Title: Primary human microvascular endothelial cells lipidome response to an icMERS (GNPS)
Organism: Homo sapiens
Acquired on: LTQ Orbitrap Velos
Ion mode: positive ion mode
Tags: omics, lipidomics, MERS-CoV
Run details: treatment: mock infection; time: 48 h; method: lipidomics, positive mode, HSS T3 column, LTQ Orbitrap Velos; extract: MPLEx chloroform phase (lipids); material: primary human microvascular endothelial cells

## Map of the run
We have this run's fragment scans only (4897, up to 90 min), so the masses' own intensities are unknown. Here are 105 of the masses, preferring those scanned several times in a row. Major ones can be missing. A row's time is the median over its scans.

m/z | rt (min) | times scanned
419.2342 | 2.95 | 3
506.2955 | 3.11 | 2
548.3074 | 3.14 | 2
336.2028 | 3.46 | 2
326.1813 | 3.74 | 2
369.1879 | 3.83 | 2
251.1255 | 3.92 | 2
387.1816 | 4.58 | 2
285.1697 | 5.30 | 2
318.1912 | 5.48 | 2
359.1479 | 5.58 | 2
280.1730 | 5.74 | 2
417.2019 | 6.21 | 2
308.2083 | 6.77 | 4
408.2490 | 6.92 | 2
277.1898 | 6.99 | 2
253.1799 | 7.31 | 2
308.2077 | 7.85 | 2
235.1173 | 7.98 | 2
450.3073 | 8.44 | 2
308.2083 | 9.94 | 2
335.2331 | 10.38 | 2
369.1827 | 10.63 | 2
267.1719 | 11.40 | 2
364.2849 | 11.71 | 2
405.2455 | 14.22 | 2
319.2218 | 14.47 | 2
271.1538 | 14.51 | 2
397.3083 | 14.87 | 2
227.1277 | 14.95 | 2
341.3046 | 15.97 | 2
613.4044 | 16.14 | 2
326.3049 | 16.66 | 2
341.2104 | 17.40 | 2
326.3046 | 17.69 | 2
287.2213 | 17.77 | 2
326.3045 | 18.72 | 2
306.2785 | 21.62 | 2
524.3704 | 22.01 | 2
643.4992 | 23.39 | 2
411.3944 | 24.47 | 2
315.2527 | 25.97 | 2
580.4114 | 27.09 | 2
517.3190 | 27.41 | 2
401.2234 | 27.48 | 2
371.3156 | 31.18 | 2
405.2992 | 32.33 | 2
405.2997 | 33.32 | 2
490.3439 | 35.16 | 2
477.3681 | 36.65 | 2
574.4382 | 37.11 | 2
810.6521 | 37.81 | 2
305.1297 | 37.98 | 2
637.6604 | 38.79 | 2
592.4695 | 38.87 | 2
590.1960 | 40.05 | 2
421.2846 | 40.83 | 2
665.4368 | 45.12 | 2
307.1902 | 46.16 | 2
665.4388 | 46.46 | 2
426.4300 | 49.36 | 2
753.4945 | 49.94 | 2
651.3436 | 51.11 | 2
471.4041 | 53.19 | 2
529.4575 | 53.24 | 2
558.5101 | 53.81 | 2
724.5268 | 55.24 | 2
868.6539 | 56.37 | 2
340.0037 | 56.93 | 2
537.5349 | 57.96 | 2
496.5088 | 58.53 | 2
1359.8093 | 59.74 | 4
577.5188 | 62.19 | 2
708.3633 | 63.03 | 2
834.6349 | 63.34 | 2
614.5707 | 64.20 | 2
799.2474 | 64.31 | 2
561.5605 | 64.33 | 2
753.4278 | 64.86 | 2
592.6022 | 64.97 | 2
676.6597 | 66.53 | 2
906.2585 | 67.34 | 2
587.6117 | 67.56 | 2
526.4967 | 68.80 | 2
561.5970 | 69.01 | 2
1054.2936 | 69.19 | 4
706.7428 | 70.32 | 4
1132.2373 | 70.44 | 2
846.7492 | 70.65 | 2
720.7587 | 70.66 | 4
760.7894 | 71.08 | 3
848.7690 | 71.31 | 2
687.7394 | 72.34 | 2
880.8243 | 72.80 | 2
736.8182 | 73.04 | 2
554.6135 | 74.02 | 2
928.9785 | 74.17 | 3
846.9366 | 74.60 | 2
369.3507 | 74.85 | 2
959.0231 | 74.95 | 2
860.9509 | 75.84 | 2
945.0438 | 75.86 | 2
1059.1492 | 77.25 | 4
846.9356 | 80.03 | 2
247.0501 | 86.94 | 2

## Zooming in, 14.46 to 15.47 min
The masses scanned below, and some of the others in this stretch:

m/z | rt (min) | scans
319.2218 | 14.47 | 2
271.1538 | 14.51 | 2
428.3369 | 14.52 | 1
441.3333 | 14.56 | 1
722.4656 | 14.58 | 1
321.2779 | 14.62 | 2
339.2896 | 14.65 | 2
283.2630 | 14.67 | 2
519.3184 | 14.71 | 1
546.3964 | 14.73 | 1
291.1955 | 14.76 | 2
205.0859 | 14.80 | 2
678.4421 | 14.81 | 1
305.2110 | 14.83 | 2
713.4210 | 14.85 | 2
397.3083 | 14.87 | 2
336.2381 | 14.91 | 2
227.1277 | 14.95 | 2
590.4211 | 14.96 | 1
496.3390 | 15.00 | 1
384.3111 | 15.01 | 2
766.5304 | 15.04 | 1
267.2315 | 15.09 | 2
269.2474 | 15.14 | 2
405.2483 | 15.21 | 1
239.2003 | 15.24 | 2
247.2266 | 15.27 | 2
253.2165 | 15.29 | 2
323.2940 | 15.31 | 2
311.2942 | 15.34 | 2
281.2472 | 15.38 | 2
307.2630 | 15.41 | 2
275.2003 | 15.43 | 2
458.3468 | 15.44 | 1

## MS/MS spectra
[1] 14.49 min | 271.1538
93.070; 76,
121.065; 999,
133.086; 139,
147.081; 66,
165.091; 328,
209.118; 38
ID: Ion formula C14H23O5+; adduct and structure open. May be an in-source fragment. Confidence 1.00.
Annotated peaks: m/z 165.091 C10H13O2+; m/z 147.081 C10H11O+; m/z 133.086 C6H13O3+; m/z 121.065 C8H9O+; m/z 93.070 C7H9+

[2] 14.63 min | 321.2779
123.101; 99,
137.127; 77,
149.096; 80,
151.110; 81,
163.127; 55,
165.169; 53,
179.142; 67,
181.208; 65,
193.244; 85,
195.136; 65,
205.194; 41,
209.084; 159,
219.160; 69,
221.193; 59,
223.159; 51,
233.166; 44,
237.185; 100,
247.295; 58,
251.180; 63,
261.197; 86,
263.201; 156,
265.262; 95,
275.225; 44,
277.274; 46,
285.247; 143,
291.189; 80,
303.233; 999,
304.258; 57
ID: Ion formula probably C21H37O2+. Some main peaks are unassigned, so the spectrum may be mixed.

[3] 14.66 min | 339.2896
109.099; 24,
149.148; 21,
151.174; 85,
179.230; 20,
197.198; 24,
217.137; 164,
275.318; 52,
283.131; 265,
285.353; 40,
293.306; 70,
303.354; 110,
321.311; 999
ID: Ion formula C21H39O3+; adduct and structure open. A better scan would help confirm this. Some main peaks are unassigned, so the spectrum may be mixed.

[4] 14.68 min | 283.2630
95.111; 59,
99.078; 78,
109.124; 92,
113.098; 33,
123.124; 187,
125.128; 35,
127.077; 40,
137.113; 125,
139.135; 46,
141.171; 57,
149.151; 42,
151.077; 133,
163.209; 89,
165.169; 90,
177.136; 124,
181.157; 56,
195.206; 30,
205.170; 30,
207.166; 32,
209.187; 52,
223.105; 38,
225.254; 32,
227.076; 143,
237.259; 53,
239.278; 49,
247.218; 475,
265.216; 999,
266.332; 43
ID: Ion formula probably C18H35O2+. Some main peaks are unassigned, so the spectrum may be mixed.

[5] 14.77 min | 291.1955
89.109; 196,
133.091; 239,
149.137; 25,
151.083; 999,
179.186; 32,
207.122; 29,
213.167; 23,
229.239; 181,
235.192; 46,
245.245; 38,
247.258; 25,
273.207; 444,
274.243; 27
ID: Ion formula C18H27O3+; adduct and structure open. A better scan would help confirm this. Some main peaks are unassigned, so the spectrum may be mixed.

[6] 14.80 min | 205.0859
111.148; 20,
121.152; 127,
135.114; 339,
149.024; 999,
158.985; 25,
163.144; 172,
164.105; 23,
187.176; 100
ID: Ion formula C12H13O3+; adduct and structure open. Confidence 0.92.
Annotated peaks: m/z 149.024 C8H5O3+ loss of C4H8

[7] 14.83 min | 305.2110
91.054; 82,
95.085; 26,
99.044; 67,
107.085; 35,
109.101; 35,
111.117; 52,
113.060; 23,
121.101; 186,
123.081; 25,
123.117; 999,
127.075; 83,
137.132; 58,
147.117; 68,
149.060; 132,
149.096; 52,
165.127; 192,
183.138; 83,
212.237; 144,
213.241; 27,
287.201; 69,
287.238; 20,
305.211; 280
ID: Ion formula C19H29O3+; adduct and structure open. Confidence 0.98.
Annotated peaks: m/z 305.211 C19H29O3+ precursor; m/z 287.201 C19H27O2+ loss of H2O; m/z 183.138 C11H19O2+; m/z 165.127 C11H17O+; m/z 149.096 C10H13O+; m/z 149.060 C9H9O2+; m/z 147.117 C11H15+; m/z 137.132 C10H17+; m/z 127.075 C7H11O2+; m/z 123.117 C9H15+; m/z 121.101 C9H13+; m/z 111.117 C8H15+; m/z 99.044 C5H7O2+; m/z 91.054 C7H7+

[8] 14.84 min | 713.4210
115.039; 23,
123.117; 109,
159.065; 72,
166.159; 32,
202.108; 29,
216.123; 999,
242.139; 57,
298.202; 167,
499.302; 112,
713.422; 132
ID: By mass alone: 123.117 C9H15+. Ranked ion formulas (unconfirmed): C36H61N2O12+, score 0.12. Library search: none.

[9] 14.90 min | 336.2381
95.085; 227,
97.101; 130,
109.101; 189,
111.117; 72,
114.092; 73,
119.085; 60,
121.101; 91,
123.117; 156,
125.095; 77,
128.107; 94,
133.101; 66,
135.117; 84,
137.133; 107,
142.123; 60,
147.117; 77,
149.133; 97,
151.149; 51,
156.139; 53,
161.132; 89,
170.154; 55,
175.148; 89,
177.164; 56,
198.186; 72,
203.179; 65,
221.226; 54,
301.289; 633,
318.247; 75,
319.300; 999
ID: By mass alone: 151.149 C11H19+, 142.123 C8H16NO+, 135.117 C10H15+, 133.101 C10H13+, 123.117 C9H15+, 121.101 C9H13+, 119.085 C9H11+, 114.092 C6H12NO+, 111.117 C8H15+, 109.101 C8H13+, 97.101 C7H13+, 95.085 C7H11+. Formula: undetermined. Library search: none.

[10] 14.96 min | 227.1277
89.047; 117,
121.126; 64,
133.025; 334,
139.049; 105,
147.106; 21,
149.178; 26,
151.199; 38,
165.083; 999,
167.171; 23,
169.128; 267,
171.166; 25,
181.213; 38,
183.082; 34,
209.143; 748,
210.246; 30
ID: Ion formula C12H19O4+; adduct and structure open. A better scan would help confirm this. Some main peaks are unassigned, so the spectrum may be mixed.

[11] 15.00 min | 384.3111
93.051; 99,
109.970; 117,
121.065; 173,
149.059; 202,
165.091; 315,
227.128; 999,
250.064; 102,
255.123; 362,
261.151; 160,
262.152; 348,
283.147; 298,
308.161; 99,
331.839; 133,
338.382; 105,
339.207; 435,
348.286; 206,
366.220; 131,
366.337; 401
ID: Ion formula probably C22H42NO4+. A better scan would help confirm this.

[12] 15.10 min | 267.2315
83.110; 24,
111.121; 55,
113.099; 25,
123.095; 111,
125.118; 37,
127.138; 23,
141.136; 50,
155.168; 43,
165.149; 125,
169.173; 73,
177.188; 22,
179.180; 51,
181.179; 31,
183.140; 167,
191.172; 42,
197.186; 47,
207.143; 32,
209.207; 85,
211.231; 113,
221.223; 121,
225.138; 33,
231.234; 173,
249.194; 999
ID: Ion formula C17H31O2+; adduct and structure open. A better scan would help confirm this. Some main peaks are unassigned, so the spectrum may be mixed.

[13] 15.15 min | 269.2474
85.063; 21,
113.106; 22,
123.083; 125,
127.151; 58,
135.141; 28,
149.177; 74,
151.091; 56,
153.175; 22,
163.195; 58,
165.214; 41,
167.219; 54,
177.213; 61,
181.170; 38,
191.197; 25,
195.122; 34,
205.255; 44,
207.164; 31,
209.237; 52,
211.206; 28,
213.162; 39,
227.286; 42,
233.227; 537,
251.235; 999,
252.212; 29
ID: Ion formula probably C17H33O2+.

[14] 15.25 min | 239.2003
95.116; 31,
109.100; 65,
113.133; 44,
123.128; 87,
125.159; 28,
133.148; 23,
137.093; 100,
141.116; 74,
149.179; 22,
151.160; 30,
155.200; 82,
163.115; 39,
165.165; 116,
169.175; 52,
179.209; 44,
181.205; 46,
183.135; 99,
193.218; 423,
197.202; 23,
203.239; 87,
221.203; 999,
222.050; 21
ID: Ion formula C15H27O2+; adduct and structure open. A better scan would help confirm this. Some main peaks are unassigned, so the spectrum may be mixed.

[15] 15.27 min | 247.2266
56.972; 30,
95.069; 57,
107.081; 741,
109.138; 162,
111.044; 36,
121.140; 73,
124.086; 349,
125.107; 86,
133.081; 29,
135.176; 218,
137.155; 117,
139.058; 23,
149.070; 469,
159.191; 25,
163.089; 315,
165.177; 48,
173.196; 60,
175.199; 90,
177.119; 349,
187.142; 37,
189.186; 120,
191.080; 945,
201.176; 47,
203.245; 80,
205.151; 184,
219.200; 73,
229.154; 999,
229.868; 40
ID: Formula: undetermined. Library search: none.

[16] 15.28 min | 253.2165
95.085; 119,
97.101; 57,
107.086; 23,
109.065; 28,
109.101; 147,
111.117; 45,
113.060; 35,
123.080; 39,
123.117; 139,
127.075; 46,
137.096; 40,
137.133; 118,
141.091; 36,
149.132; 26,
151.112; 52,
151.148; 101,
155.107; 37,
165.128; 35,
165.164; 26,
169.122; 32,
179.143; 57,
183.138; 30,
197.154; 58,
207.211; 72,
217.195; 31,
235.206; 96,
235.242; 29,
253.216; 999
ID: Ion formula C16H29O2+; adduct and structure open. Confidence 0.99.
Annotated peaks: m/z 253.216 C16H29O2+ precursor; m/z 235.206 C16H27O+ loss of H2O; m/z 217.195 C16H25+ loss of 2 H2O; m/z 207.211 C15H27+ loss of CH2O2; m/z 197.154 C12H21O2+ loss of C4H8; m/z 183.138 C11H19O2+ loss of C5H10; m/z 179.143 C12H19O+ loss of C4H10O; m/z 169.122 C10H17O2+ loss of C6H12; m/z 165.164 C12H21+ loss of C4H8O2; m/z 165.128 C11H17O+ loss of C5H12O; m/z 155.107 C9H15O2+ loss of C7H14; m/z 151.148 C11H19+; m/z 151.112 C10H15O+; m/z 149.132 C11H17+; m/z 141.091 C8H13O2+; m/z 137.133 C10H17+; m/z 137.096 C9H13O+; m/z 127.075 C7H11O2+; m/z 123.117 C9H15+; m/z 123.080 C8H11O+; m/z 113.060 C6H9O2+; m/z 111.117 C8H15+; m/z 109.101 C8H13+; m/z 109.065 C7H9O+; m/z 107.086 C8H11+; m/z 97.101 C7H13+; m/z 95.085 C7H11+

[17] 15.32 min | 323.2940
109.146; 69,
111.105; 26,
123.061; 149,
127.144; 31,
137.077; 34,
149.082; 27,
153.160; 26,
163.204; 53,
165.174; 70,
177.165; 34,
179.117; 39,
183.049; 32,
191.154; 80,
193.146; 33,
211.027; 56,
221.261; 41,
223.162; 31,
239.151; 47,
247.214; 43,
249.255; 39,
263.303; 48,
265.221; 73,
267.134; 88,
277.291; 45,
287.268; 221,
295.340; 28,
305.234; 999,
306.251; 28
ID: Ion formula C21H39O2+; adduct and structure open. A better scan would help confirm this. Some main peaks are unassigned, so the spectrum may be mixed.

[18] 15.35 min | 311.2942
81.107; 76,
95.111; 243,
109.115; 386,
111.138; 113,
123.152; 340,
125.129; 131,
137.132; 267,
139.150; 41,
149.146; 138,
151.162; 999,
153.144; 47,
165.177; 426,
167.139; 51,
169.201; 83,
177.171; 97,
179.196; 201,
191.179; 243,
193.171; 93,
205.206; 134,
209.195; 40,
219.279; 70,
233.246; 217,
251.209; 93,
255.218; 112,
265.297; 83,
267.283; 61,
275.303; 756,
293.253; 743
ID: Ion formula probably C20H39O2+. Some main peaks are unassigned, so the spectrum may be mixed.

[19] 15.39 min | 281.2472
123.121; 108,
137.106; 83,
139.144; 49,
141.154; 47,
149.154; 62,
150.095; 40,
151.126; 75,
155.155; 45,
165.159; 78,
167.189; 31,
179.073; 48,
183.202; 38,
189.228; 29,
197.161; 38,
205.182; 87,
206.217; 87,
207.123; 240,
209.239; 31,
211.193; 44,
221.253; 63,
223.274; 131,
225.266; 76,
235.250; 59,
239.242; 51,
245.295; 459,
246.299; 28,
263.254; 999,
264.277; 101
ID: Ion formula C18H33O2+; adduct and structure open. A better scan would help confirm this. Some main peaks are unassigned, so the spectrum may be mixed.

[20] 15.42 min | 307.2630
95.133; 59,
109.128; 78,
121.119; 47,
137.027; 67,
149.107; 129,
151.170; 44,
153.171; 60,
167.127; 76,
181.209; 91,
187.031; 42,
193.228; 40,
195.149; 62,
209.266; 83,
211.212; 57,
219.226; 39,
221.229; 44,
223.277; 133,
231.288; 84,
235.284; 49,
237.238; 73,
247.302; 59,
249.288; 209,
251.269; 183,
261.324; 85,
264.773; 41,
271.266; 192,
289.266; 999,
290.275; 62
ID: Ion formula C20H35O2+; adduct and structure open. A better scan would help confirm this. Some main peaks are unassigned, so the spectrum may be mixed.

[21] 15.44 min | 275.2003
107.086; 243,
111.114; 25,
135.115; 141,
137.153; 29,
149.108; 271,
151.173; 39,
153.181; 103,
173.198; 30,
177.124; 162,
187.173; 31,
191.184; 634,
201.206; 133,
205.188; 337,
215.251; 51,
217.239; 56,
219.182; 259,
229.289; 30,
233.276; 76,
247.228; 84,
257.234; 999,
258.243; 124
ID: Ion formula C18H27O2+; adduct and structure open. A better scan would help confirm this. Some main peaks are unassigned, so the spectrum may be mixed.

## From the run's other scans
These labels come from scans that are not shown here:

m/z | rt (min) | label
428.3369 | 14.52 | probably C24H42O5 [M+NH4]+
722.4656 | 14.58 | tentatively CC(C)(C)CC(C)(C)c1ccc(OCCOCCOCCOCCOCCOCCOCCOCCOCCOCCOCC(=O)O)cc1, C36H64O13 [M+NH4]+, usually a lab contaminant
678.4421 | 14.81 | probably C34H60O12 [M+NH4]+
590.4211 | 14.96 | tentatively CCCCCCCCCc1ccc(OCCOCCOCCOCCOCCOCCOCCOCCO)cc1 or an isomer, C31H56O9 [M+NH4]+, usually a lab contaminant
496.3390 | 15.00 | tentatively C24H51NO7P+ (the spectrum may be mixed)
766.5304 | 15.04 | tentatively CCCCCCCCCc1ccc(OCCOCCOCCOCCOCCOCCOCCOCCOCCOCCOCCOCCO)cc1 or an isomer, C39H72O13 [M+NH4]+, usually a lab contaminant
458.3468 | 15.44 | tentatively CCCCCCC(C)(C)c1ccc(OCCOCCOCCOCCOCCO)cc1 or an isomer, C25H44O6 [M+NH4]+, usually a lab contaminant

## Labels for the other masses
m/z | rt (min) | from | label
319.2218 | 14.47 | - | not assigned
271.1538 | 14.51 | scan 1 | C14H23O5+
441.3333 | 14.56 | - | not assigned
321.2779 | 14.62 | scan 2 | tentatively C21H37O2+ (the spectrum may be mixed)
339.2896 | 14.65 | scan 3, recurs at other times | probably C21H39O3+ (the spectrum may be mixed) (perhaps background, or a peak's tail)
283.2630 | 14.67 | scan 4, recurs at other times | tentatively C18H35O2+ (the spectrum may be mixed) (perhaps background, or a peak's tail)
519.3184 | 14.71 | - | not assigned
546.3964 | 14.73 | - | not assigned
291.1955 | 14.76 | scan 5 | probably C18H27O3+ (the spectrum may be mixed)
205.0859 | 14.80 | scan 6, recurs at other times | C12H13O3+ (perhaps background, or a peak's tail)
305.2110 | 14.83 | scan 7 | C19H29O3+
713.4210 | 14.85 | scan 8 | not assigned
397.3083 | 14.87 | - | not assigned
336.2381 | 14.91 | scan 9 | not assigned
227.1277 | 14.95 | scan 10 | probably C12H19O4+ (the spectrum may be mixed)
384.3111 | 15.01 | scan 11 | tentatively C22H42NO4+
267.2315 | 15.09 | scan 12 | probably C17H31O2+ (the spectrum may be mixed)
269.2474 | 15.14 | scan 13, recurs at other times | tentatively C17H33O2+ (perhaps background, or a peak's tail)
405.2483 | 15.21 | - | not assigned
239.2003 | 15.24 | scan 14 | probably C15H27O2+ (the spectrum may be mixed)
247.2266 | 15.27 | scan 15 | not assigned
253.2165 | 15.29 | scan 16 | C16H29O2+
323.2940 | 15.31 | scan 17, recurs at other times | probably C21H39O2+ (the spectrum may be mixed) (perhaps background, or a peak's tail)
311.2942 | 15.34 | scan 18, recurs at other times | tentatively C20H39O2+ (the spectrum may be mixed) (perhaps background, or a peak's tail)
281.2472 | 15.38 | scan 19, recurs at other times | probably C18H33O2+ (the spectrum may be mixed) (perhaps background, or a peak's tail)
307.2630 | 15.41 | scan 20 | probably C20H35O2+ (the spectrum may be mixed)
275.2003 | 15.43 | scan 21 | probably C18H27O2+ (the spectrum may be mixed)